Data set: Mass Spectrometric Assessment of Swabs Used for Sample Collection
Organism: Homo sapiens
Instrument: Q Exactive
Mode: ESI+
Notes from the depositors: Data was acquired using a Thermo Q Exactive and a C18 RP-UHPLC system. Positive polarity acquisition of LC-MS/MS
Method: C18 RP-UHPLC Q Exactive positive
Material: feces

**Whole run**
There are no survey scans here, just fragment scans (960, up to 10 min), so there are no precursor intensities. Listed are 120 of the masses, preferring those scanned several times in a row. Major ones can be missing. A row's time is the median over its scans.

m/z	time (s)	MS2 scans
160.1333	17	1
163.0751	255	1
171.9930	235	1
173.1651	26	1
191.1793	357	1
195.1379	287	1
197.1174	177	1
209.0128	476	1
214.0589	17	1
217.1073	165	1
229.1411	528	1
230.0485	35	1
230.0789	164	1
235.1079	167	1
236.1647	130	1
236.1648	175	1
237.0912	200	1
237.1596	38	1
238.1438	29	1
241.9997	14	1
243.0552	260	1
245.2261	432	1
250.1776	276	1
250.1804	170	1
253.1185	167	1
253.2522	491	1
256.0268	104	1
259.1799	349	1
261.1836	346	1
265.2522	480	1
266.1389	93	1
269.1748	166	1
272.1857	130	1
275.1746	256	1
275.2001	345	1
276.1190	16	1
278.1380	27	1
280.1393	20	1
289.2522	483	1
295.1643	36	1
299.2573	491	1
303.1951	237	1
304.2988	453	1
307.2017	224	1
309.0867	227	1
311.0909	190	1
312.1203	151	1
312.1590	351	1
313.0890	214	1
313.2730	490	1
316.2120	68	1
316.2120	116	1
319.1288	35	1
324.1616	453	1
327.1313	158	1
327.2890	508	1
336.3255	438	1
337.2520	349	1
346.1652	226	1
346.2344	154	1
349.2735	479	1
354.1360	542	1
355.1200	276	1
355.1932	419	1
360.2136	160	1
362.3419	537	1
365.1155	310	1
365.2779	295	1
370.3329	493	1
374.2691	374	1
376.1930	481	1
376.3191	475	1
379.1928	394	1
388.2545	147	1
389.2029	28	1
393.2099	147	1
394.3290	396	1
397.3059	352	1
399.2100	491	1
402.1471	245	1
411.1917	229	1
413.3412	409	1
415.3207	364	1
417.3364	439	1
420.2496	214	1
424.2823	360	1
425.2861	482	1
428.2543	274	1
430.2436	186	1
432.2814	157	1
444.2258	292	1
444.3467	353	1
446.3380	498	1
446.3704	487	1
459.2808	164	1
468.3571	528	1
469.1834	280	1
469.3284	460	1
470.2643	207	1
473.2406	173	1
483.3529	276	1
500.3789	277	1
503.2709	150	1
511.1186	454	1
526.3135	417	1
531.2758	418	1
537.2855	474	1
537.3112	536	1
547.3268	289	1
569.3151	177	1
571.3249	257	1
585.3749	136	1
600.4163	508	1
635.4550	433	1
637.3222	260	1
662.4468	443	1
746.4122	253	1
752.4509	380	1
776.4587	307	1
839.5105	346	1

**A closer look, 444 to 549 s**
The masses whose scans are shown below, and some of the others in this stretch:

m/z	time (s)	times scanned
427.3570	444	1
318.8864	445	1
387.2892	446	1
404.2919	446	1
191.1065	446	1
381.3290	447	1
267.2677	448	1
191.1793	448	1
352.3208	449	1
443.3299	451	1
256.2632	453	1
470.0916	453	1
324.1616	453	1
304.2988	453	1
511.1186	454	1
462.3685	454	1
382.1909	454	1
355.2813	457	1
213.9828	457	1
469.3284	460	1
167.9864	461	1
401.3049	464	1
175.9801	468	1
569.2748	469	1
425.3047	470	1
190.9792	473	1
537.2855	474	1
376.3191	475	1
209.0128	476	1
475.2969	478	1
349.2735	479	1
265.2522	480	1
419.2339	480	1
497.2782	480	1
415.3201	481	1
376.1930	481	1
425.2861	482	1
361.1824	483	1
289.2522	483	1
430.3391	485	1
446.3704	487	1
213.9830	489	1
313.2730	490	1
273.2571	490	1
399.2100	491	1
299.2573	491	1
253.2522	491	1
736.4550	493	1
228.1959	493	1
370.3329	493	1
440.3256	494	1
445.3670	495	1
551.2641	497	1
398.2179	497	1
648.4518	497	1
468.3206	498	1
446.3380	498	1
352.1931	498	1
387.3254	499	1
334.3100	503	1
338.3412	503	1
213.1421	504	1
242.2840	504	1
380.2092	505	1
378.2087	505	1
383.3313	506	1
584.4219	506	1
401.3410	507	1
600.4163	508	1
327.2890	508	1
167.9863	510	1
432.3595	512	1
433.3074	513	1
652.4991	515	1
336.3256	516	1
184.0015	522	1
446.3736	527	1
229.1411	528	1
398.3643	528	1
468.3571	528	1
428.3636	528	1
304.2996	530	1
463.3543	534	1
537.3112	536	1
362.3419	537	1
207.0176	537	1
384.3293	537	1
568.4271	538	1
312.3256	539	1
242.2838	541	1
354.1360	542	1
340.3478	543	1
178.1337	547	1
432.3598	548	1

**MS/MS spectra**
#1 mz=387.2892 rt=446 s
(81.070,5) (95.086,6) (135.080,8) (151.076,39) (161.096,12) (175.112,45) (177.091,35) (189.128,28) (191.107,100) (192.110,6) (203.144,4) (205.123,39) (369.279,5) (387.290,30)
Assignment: Best ion formula, uncertain: C25H39O3+.
Assigned peaks:
m/z 387.290 C25H39O3+ precursor
m/z 369.279 C25H37O2+ loss of H2O
m/z 205.123 C13H17O2+
m/z 203.144 C14H19O+
m/z 191.107 C12H15O2+
m/z 189.128 C13H17O+
m/z 177.091 C11H13O2+
m/z 175.112 C12H15O+
m/z 161.096 C11H13O+
m/z 151.076 C9H11O2+
m/z 135.080 C9H11O+
m/z 95.086 C7H11+
m/z 81.070 C6H9+

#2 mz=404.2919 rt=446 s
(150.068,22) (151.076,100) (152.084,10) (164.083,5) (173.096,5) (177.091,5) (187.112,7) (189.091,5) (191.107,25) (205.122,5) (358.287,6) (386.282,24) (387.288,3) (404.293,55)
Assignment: Losses from the precursor: H2O to 386.282. Formula candidates: C23H38N3O3+ 0.74; C22H43ClNO3+ 0.08. The first would be C23H37N3O3 as [M+H]+. Under C23H38N3O3+: assigned ions: 386.282 C23H36N3O2+, 358.287 C22H36N3O+, 205.122 C13H17O2+, 191.107 C12H15O2+, 189.091 C12H13O2+, 187.112 C13H15O+, 177.091 C11H13O2+, 173.096 C12H13O+, 151.076 C9H11O2+. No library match.

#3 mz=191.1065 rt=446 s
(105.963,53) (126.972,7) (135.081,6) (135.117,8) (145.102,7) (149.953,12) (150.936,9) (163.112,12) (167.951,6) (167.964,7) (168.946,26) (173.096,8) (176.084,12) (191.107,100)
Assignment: Best ion formula, uncertain: C12H15O2+.

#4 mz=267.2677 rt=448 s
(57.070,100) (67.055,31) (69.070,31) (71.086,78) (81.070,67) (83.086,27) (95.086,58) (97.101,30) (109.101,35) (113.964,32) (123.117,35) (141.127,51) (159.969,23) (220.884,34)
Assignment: Ion formula C18H35O+; adduct and structure open. Likely class: Fatty Acyls.
Assigned peaks:
m/z 141.127 C9H17O+
m/z 123.117 C9H15+
m/z 109.101 C8H13+
m/z 97.101 C7H13+
m/z 95.086 C7H11+
m/z 83.086 C6H11+
m/z 81.070 C6H9+
m/z 71.086 C5H11+
m/z 69.070 C5H9+
m/z 67.055 C5H7+
m/z 57.070 C4H9+

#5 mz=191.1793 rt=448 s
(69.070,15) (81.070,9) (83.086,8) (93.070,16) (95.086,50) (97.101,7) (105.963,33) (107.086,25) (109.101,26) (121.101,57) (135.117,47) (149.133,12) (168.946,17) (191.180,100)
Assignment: Ion formula C14H23+; adduct and structure open.
Assigned peaks:
m/z 191.180 C14H23+ precursor
m/z 149.133 C11H17+ loss of C3H6
m/z 135.117 C10H15+ loss of C4H8
m/z 121.101 C9H13+ loss of C5H10
m/z 109.101 C8H13+ loss of C6H10
m/z 107.086 C8H11+ loss of C6H12
m/z 97.101 C7H13+ loss of C7H10
m/z 95.086 C7H11+ loss of C7H12
m/z 93.070 C7H9+ loss of C7H14
m/z 83.086 C6H11+
m/z 81.070 C6H9+
m/z 69.070 C5H9+

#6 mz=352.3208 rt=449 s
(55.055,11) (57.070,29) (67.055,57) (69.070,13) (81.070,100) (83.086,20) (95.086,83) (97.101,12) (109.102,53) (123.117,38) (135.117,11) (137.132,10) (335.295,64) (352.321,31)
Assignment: Ion C22H42NO2+, likely [M+NH4]+ of C22H38O2; structure open. Likely class: Fatty Acyls.
Assigned peaks:
m/z 352.321 C22H42NO2+ precursor
m/z 335.295 C22H39O2+ loss of NH3
m/z 137.132 C10H17+
m/z 135.117 C10H15+
m/z 123.117 C9H15+
m/z 109.102 C8H13+
m/z 97.101 C7H13+
m/z 95.086 C7H11+
m/z 83.086 C6H11+
m/z 81.070 C6H9+
m/z 69.070 C5H9+
m/z 67.055 C5H7+
m/z 57.070 C4H9+
m/z 55.055 C4H7+

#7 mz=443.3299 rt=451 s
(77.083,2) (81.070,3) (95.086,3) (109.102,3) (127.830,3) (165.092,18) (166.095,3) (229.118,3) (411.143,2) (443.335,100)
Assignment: Low-mass fragments fit 109.102 C8H13+, 95.086 C7H11+, 81.070 C6H9+. Formula candidates: C24H47N2O3S+ 0.13. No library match.

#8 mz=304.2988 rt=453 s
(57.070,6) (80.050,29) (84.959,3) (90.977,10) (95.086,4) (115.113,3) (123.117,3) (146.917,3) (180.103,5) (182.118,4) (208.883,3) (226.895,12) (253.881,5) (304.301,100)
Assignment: Cetylpyridinium, CCCCCCCCCCCCCCCC[n+]1ccccc1 or a close isomer (C21H38N, [M]+).
Assigned peaks:
m/z 304.301 C21H38N+ precursor
m/z 123.117 C9H15+
m/z 95.086 C7H11+
m/z 80.050 C5H6N+
m/z 57.070 C4H9+

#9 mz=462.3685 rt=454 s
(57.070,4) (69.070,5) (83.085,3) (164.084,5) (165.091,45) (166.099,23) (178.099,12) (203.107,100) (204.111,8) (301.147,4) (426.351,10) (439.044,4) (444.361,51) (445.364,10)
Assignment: Formula candidates: C27H48N3O3+ 0.89; C25H53NO4P+ 0.10. The first would be C27H47N3O3 as [M+H]+. Under C27H48N3O3+: fragment formulas: 444.361 C27H46N3O2+, 426.351 C27H44N3O+, 203.107 C13H15O2+, 165.091 C10H13O2+, 69.070 C5H9+. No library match.

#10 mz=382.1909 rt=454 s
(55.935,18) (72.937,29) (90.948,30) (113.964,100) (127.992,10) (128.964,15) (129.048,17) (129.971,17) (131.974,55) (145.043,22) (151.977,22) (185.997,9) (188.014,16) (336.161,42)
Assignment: Probably not a sample metabolite as such: iron adduct ion, FeC18H34N2O3+.

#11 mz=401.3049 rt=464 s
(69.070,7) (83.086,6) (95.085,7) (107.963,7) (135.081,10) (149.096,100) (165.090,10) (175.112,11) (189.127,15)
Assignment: Best ion formula, uncertain: C26H41O3+.
Assigned peaks:
m/z 189.127 C13H17O+
m/z 175.112 C12H15O+
m/z 165.090 C10H13O2+
m/z 149.096 C10H13O+
m/z 135.081 C9H11O+
m/z 95.085 C7H11+
m/z 83.086 C6H11+
m/z 69.070 C5H9+

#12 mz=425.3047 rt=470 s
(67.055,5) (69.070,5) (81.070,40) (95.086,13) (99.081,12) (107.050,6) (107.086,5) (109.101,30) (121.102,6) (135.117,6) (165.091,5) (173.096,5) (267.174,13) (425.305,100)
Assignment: Ion formula C28H41O3+; adduct and structure open. Likely class: Steroids and steroid derivatives.
Assigned peaks:
m/z 425.305 C28H41O3+ precursor
m/z 267.174 C19H23O+
m/z 173.096 C12H13O+
m/z 165.091 C10H13O2+
m/z 135.117 C10H15+
m/z 121.102 C9H13+
m/z 109.101 C8H13+
m/z 107.086 C8H11+
m/z 107.050 C7H7O+
m/z 99.081 C6H11O+
m/z 95.086 C7H11+
m/z 81.070 C6H9+
m/z 69.070 C5H9+
m/z 67.055 C5H7+

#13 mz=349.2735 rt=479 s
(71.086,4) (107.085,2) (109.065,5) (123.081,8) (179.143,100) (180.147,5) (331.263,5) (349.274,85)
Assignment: Ion formula C22H37O3+; adduct and structure open.
Assigned peaks:
m/z 349.274 C22H37O3+ precursor
m/z 331.263 C22H35O2+ loss of H2O
m/z 179.143 C12H19O+
m/z 123.081 C8H11O+
m/z 109.065 C7H9O+

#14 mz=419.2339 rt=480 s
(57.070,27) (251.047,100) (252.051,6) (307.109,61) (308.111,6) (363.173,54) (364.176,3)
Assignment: Ion formula C24H36O4P+; adduct and structure open. Likely class: Organic phosphoric acids and derivatives. May be an in-source fragment.
Assigned peaks:
m/z 363.173 C20H28O4P+ loss of C4H8
m/z 307.109 C16H20O4P+
m/z 251.047 C12H12O4P+
m/z 57.070 C4H9+

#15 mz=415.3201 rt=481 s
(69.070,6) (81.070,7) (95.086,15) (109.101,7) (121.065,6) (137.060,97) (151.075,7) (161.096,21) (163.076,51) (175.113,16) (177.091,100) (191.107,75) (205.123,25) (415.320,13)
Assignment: Ion formula C27H43O3+; adduct and structure open. Likely class: Prenol lipids.
Assigned peaks:
m/z 415.320 C27H43O3+ precursor
m/z 205.123 C13H17O2+
m/z 191.107 C12H15O2+
m/z 177.091 C11H13O2+
m/z 175.113 C12H15O+
m/z 163.076 C10H11O2+
m/z 161.096 C11H13O+
m/z 151.075 C9H11O2+
m/z 137.060 C8H9O2+
m/z 121.065 C8H9O+
m/z 109.101 C8H13+
m/z 95.086 C7H11+
m/z 81.070 C6H9+
m/z 69.070 C5H9+
Possible structures (probability):
Cc1cc(O)cc2c1OC(C)(CCCC(C)CCCC(C)CCCC(C)C(=O)O)CC2 as [M+H-H2O]+: 0.24
CC(C)=CCC(=O)C(C)CCCC(C)CCCC1(C)CCc2cc(O)cc(C)c2O1 as [M+H]+ (in silico): 0.04
not listed: 0.72

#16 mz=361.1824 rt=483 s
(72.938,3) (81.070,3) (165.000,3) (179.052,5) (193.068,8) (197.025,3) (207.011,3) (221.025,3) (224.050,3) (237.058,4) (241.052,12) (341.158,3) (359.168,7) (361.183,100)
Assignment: Low-mass fragments fit 81.070 C6H9+. No confident formula. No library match.

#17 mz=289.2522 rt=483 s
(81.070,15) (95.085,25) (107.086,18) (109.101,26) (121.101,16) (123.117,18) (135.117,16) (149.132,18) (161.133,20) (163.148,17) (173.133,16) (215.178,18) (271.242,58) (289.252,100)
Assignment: Ion formula C20H33O+; adduct and structure open. Likely class: Prenol lipids.
Assigned peaks:
m/z 289.252 C20H33O+ precursor
m/z 271.242 C20H31+ loss of H2O
m/z 215.178 C16H23+ loss of C4H10O
m/z 173.133 C13H17+
m/z 163.148 C12H19+
m/z 161.133 C12H17+
m/z 149.132 C11H17+
m/z 135.117 C10H15+
m/z 123.117 C9H15+
m/z 121.101 C9H13+
m/z 109.101 C8H13+
m/z 107.086 C8H11+
m/z 95.085 C7H11+
m/z 81.070 C6H9+

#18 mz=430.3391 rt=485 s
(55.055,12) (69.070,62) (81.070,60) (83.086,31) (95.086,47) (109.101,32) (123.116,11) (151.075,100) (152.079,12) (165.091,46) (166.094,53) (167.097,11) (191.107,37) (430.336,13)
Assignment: Ion C28H45O3+, likely [M+H]+ of C28H44O3; structure open. The selected precursor is its M+1 isotope peak.

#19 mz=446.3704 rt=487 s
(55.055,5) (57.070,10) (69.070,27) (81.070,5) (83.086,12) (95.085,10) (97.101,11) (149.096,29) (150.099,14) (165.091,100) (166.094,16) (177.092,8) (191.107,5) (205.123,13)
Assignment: Low-mass fragments fit 149.096 C10H13O+, 97.101 C7H13+, 95.085 C7H11+, 83.086 C6H11+, 69.070 C5H9+, 57.070 C4H9+. No confident formula. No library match.

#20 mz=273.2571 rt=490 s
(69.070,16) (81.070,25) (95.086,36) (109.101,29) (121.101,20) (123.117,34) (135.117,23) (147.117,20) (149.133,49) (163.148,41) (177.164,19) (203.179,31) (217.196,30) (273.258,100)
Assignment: Ion formula C20H33+; adduct and structure open.
Assigned peaks:
m/z 273.258 C20H33+ precursor
m/z 217.196 C16H25+ loss of C4H8
m/z 203.179 C15H23+ loss of C5H10
m/z 177.164 C13H21+ loss of C7H12
m/z 163.148 C12H19+
m/z 149.133 C11H17+
m/z 147.117 C11H15+
m/z 135.117 C10H15+
m/z 123.117 C9H15+
m/z 121.101 C9H13+
m/z 109.101 C8H13+
m/z 95.086 C7H11+
m/z 81.070 C6H9+
m/z 69.070 C5H9+

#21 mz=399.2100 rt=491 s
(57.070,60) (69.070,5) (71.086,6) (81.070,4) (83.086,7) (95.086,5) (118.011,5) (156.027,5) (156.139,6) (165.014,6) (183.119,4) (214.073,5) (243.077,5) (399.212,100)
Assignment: Low-mass fragments fit 156.139 C9H18NO+, 95.086 C7H11+, 83.086 C6H11+, 81.070 C6H9+, 71.086 C5H11+, 69.070 C5H9+, 57.070 C4H9+. Formula candidates: C17H32N2NaO7+ 0.15. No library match.

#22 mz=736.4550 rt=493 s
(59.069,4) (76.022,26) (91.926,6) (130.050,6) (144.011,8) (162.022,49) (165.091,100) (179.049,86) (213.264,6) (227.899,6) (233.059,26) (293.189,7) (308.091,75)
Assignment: Ion formula C39H66N3O8S+; adduct and structure open.
Assigned peaks:
m/z 165.091 C10H13O2+
m/z 162.022 C5H8NO3S+
m/z 144.011 C5H6NO2S+
m/z 130.050 C5H8NO3+
m/z 76.022 C2H6NS+

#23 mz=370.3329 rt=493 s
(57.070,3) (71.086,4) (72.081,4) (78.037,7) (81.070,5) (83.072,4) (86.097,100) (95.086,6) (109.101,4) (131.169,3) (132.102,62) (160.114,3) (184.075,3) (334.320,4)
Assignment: Ion C22H44NO3+, likely [M+H]+ of C22H43NO3; structure open. Likely class: Carboxylic acids and derivatives.
Assigned peaks:
m/z 132.102 C6H14NO2+
m/z 95.086 C7H11+
m/z 86.097 C5H12N+
m/z 81.070 C6H9+
m/z 71.086 C5H11+

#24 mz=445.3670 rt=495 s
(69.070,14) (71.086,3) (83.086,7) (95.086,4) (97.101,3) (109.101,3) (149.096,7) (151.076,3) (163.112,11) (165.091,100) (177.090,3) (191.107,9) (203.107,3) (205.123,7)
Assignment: Ion formula C29H49O3+; adduct and structure open. Likely class: Prenol lipids.
Assigned peaks:
m/z 205.123 C13H17O2+
m/z 191.107 C12H15O2+
m/z 165.091 C10H13O2+
m/z 163.112 C11H15O+
m/z 149.096 C10H13O+
m/z 83.086 C6H11+
m/z 69.070 C5H9+

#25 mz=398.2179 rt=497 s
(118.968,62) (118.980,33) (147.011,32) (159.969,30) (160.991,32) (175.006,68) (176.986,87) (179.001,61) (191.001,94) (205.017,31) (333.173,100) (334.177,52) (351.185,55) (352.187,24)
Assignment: No confident formula. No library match.

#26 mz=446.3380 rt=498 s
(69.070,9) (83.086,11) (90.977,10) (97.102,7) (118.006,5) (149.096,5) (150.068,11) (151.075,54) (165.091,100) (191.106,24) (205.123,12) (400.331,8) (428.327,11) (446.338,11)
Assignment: Best formula C26H43N3O3 as [M+H]+; not identified further.
Assigned peaks:
m/z 446.338 C26H44N3O3+ precursor
m/z 428.327 C26H42N3O2+ loss of H2O
m/z 400.331 C25H42N3O+ loss of CH2O2
m/z 205.123 C13H17O2+
m/z 191.106 C12H15O2+
m/z 165.091 C10H13O2+
m/z 151.075 C9H11O2+
m/z 150.068 C9H10O2+•
m/z 149.096 C10H13O+
m/z 97.102 C7H13+
m/z 83.086 C6H11+
m/z 69.070 C5H9+

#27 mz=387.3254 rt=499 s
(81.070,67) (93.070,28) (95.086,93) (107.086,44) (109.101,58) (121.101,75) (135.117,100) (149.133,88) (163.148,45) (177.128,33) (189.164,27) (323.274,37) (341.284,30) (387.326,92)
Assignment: Level 3: related to the [M+H-H2O]+ ion of Lithocholic acid, CC(CCC(=O)O)C1CCC2C3CCC4CC(O)CCC4(C)C3CCC12C, with +C2H4 (+28.0313 Da). (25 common, 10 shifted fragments) Ion formula C26H43O2+. The formula is firmer than the structure.
Assigned peaks:
m/z 387.326 C26H43O2+ precursor
m/z 323.274 C24H35+
m/z 189.164 C14H21+
m/z 177.128 C12H17O+
m/z 163.148 C12H19+
m/z 149.133 C11H17+
m/z 135.117 C10H15+
m/z 121.101 C9H13+
m/z 109.101 C8H13+
m/z 107.086 C8H11+
m/z 95.086 C7H11+
m/z 93.070 C7H9+
m/z 81.070 C6H9+

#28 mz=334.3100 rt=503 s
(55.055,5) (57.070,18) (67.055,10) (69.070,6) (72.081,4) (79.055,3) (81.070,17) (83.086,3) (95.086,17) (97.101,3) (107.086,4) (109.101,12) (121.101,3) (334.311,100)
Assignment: Ion formula C22H40NO+; adduct and structure open. Likely class: Fatty Acyls.
Assigned peaks:
m/z 334.311 C22H40NO+ precursor
m/z 121.101 C9H13+
m/z 109.101 C8H13+
m/z 107.086 C8H11+
m/z 97.101 C7H13+
m/z 95.086 C7H11+
m/z 83.086 C6H11+
m/z 81.070 C6H9+
m/z 79.055 C6H7+
m/z 72.081 C4H10N+
m/z 69.070 C5H9+
m/z 67.055 C5H7+
m/z 57.070 C4H9+
m/z 55.055 C4H7+

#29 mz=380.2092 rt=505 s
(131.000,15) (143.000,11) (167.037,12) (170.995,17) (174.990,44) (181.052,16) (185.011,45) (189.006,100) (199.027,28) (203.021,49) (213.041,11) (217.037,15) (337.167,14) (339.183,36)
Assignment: Likely metal adduct ion.

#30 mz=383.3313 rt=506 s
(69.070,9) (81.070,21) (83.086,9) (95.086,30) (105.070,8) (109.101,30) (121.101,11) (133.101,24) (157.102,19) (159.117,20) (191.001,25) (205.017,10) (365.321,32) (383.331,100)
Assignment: The ion is best explained as C27H43O+.
Assigned peaks:
m/z 383.331 C27H43O+ precursor
m/z 365.321 C27H41+ loss of H2O
m/z 159.117 C12H15+
m/z 157.102 C12H13+
m/z 133.101 C10H13+
m/z 121.101 C9H13+
m/z 109.101 C8H13+
m/z 105.070 C8H9+
m/z 95.086 C7H11+
m/z 83.086 C6H11+
m/z 81.070 C6H9+
m/z 69.070 C5H9+

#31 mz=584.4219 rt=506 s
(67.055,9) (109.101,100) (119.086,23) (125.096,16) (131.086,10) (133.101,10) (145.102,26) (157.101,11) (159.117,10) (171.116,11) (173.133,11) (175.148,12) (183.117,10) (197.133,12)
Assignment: Low-mass fragments fit 173.133 C13H17+, 171.116 C13H15+, 159.117 C12H15+, 157.101 C12H13+, 145.102 C11H13+, 133.101 C10H13+, 131.086 C10H11+, 119.086 C9H11+, 109.101 C8H13+, 67.055 C5H7+. No confident formula. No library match.

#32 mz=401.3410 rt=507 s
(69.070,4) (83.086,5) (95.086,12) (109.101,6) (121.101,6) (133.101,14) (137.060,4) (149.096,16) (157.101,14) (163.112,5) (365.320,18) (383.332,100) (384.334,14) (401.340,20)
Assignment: Tentatively 7-Oxocholesterol, CC(C)CCCC(C)C1CCC2C3C(=O)C=C4CC(O)CCC4(C)C3CCC12C or a related isomer (C27H44O2, [M+H]+). Likely class: Steroids and steroid derivatives.
Assigned peaks:
m/z 401.340 C27H45O2+ precursor
m/z 383.332 C27H43O+ loss of H2O
m/z 365.320 C27H41+ loss of 2 H2O
m/z 163.112 C11H15O+
m/z 157.101 C12H13+
m/z 149.096 C10H13O+
m/z 133.101 C10H13+
m/z 121.101 C9H13+
m/z 109.101 C8H13+
m/z 95.086 C7H11+
m/z 83.086 C6H11+
Possible structures for C27H44O2 [M+H]+ (probability):
7-Oxocholesterol, CC(C)CCCC(C)C1CCC2C3C(=O)C=C4CC(O)CCC4(C)C3CCC12C: 0.29
alfacalcidol, C=C1C(=CC=C2CCCC3(C)C2CCC3C(C)CCCC(C)C)CC(O)CC1O: 0.12
cholesta-5,7-dien-3beta,25-diol, CC(CCCC(C)(C)O)C1CCC2C3=CC=C4CC(O)CCC4(C)C3CCC21C: 0.06
C=C1CCC(O)CC1=CC=C1CC(O)CC2(C)C1CCC2C(C)CCCC(C)C: 0.04
cholesta-5,7-dien-3beta,4beta-diol, CC(C)CCCC(C)C1CCC2C3=CC=C4C(O)C(O)CCC4(C)C3CCC21C: 0.04
not listed: 0.45

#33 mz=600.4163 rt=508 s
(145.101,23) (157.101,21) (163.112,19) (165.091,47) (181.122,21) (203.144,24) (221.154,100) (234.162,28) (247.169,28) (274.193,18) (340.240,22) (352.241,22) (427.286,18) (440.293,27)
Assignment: Low-mass fragments fit 157.101 C12H13+, 145.101 C11H13+. Formula candidates: C36H59NO4P+ 0.14. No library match.

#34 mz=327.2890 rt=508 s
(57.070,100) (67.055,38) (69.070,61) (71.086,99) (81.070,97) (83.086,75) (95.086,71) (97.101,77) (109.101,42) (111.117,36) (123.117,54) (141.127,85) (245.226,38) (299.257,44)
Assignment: Ion formula C20H39O3+; adduct and structure open.
Assigned peaks:
m/z 299.257 C18H35O3+ loss of C2H4
m/z 245.226 C18H29+
m/z 141.127 C9H17O+
m/z 123.117 C9H15+
m/z 111.117 C8H15+
m/z 109.101 C8H13+
m/z 97.101 C7H13+
m/z 95.086 C7H11+
m/z 83.086 C6H11+
m/z 81.070 C6H9+
m/z 71.086 C5H11+
m/z 69.070 C5H9+
m/z 67.055 C5H7+
m/z 57.070 C4H9+

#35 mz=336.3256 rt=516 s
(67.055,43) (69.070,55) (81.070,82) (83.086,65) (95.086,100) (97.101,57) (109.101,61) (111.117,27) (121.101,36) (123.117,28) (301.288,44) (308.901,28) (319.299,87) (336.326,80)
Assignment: Tentatively the lipid FA 22:2 amide (C22H41NO, [M+H]+).
Assigned peaks:
m/z 336.326 C22H42NO+ precursor
m/z 319.299 C22H39O+ loss of NH3
m/z 301.288 C22H37+ loss of H2O + NH3
m/z 123.117 C9H15+
m/z 121.101 C9H13+
m/z 111.117 C8H15+
m/z 109.101 C8H13+
m/z 97.101 C7H13+
m/z 95.086 C7H11+
m/z 83.086 C6H11+
m/z 81.070 C6H9+
m/z 69.070 C5H9+
m/z 67.055 C5H7+

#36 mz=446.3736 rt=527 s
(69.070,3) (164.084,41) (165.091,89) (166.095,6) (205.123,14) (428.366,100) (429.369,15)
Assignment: Ion C27H48N3O2+; neutral C27H47N3O2, RDBE 6; structure open.
Assigned peaks:
m/z 428.366 C27H46N3O+ loss of H2O
m/z 205.123 C13H17O2+
m/z 165.091 C10H13O2+
m/z 164.084 C10H12O2+•

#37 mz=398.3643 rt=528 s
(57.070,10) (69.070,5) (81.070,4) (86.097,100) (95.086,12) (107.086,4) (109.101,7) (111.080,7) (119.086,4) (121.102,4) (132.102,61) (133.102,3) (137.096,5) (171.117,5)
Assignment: [M+H]+ of C24H47NO3; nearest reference CCCCCCCCCCCCCCCCCC(=O)NC(CC(C)C)C(=O)O, or a close isomer. The spectrum does not place double bonds or branches.
Assigned peaks:
m/z 133.102 C10H13+
m/z 132.102 C6H14NO2+
m/z 109.101 C8H13+
m/z 95.086 C7H11+
m/z 86.097 C5H12N+
m/z 81.070 C6H9+

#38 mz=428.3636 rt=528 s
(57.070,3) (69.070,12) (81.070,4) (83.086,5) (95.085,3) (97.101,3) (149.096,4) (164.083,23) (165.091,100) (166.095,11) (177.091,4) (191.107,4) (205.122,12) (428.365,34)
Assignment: Low-mass fragments fit 83.086 C6H11+, 69.070 C5H9+. No confident formula. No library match. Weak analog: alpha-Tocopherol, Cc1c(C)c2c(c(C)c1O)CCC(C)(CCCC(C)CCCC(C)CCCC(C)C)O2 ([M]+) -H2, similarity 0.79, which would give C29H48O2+.

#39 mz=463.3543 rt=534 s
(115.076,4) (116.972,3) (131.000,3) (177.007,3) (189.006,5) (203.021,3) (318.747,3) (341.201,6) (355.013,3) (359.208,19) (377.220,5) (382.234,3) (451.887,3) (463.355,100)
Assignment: Ion formula C30H48NaO2+; adduct and structure open. Another ion of the same compound would help confirm this.

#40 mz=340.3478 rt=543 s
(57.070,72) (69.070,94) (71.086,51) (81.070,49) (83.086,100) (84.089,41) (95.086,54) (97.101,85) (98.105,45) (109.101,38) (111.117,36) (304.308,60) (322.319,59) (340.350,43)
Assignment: Low-mass fragments fit 111.117 C8H15+, 109.101 C8H13+, 97.101 C7H13+, 95.086 C7H11+, 83.086 C6H11+, 81.070 C6H9+, 71.086 C5H11+, 69.070 C5H9+, 57.070 C4H9+. No confident formula. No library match.

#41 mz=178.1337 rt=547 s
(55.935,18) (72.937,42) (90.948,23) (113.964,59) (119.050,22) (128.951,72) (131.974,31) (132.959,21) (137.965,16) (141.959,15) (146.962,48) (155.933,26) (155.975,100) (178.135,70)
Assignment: Likely inorganic or metal-containing ion.

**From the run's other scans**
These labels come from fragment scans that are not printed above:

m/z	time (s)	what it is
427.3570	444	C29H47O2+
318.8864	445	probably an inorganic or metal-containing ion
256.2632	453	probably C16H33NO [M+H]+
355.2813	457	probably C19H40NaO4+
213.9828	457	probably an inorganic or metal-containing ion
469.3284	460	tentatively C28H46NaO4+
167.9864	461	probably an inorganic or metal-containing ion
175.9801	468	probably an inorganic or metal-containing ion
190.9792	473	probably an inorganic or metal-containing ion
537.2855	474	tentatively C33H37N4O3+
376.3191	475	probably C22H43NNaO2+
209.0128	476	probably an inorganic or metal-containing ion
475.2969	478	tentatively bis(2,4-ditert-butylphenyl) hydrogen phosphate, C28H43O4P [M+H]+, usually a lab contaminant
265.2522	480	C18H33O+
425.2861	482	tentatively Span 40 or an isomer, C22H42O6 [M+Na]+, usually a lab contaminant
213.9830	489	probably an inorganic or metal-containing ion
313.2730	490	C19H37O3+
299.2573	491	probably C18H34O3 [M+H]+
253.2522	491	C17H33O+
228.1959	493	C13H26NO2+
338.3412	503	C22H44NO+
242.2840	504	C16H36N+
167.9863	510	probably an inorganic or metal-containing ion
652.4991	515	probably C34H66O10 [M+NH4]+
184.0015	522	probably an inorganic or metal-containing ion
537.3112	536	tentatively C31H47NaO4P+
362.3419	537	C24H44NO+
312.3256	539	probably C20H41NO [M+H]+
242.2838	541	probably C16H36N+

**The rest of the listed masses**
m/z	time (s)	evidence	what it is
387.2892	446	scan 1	tentatively C25H39O3+
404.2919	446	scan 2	no label
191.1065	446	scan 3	tentatively C12H15O2+
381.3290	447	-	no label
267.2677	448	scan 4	C18H35O+
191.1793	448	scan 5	C14H23+
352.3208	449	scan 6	probably C22H38O2 [M+NH4]+
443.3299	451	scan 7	no label
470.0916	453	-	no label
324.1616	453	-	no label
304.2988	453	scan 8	Cetylpyridinium or an isomer, C21H38N [M]+, usually a lab contaminant
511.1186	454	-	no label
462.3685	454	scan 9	no label
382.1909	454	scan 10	probably an iron adduct ion
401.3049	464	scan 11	tentatively C26H41O3+
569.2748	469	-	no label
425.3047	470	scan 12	C28H41O3+
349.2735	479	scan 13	C22H37O3+
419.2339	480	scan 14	C24H36O4P+
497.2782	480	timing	probably [M+Na]+ of the molecule that gives 475.2969 (C28H43O4P), usually a lab contaminant
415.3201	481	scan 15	C27H43O3+
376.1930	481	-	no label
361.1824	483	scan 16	no label
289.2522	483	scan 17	C20H33O+
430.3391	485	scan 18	perhaps an isotope peak of C28H45O3+
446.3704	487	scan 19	no label
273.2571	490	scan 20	C20H33+
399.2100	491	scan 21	no label
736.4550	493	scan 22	C39H66N3O8S+
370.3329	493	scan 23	probably C22H43NO3 [M+H]+
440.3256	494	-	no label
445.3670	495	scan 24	C29H49O3+
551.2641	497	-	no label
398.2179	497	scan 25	no label
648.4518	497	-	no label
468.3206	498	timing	probably [M+Na]+ of the molecule that gives 446.3380 (C26H43N3O3)
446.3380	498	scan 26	probably C26H43N3O3 [M+H]+
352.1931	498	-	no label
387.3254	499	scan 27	C26H43O2+
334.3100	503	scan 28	C22H40NO+
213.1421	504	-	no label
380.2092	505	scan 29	probably a metal adduct ion
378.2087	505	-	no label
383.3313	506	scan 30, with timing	probably [M+H-H2O]+ of the molecule that gives 401.3410 (tentatively 7-Oxocholesterol or an isomer)
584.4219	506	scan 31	no label
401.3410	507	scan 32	tentatively 7-Oxocholesterol or an isomer, C27H44O2 [M+H]+
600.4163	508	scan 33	no label
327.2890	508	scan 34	C20H39O3+
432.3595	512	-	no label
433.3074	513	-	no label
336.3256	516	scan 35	tentatively FA 22:2 amide, C22H41NO [M+H]+, usually a lab contaminant
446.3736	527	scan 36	C27H48N3O2+
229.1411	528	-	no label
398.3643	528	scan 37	tentatively CCCCCCCCCCCCCCCCCC(=O)NC(CC(C)C)C(=O)O or an isomer, C24H47NO3 [M+H]+
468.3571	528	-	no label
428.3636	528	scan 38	no label
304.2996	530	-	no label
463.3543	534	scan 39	probably C30H48NaO2+
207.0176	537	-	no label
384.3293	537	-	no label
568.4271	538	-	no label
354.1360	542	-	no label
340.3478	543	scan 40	no label
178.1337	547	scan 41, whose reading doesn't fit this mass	no label
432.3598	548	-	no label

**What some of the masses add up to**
- At 478 s, 2 masses probably come from one molecule, tentatively bis(2,4-ditert-butylphenyl) hydrogen phosphate (C28H43O4P), usually a lab contaminant: 475.2969 [M+H]+ and 497.2782 [M+Na]+.
- At 498 s, 2 masses probably come from one molecule, C26H43N3O3: 446.3380 [M+H]+ and 468.3206 [M+Na]+.
- At 507 s, 2 masses probably come from one molecule, tentatively 7-Oxocholesterol or an isomer (C27H44O2): 401.3410 [M+H]+ and 383.3313 [M+H-H2O]+.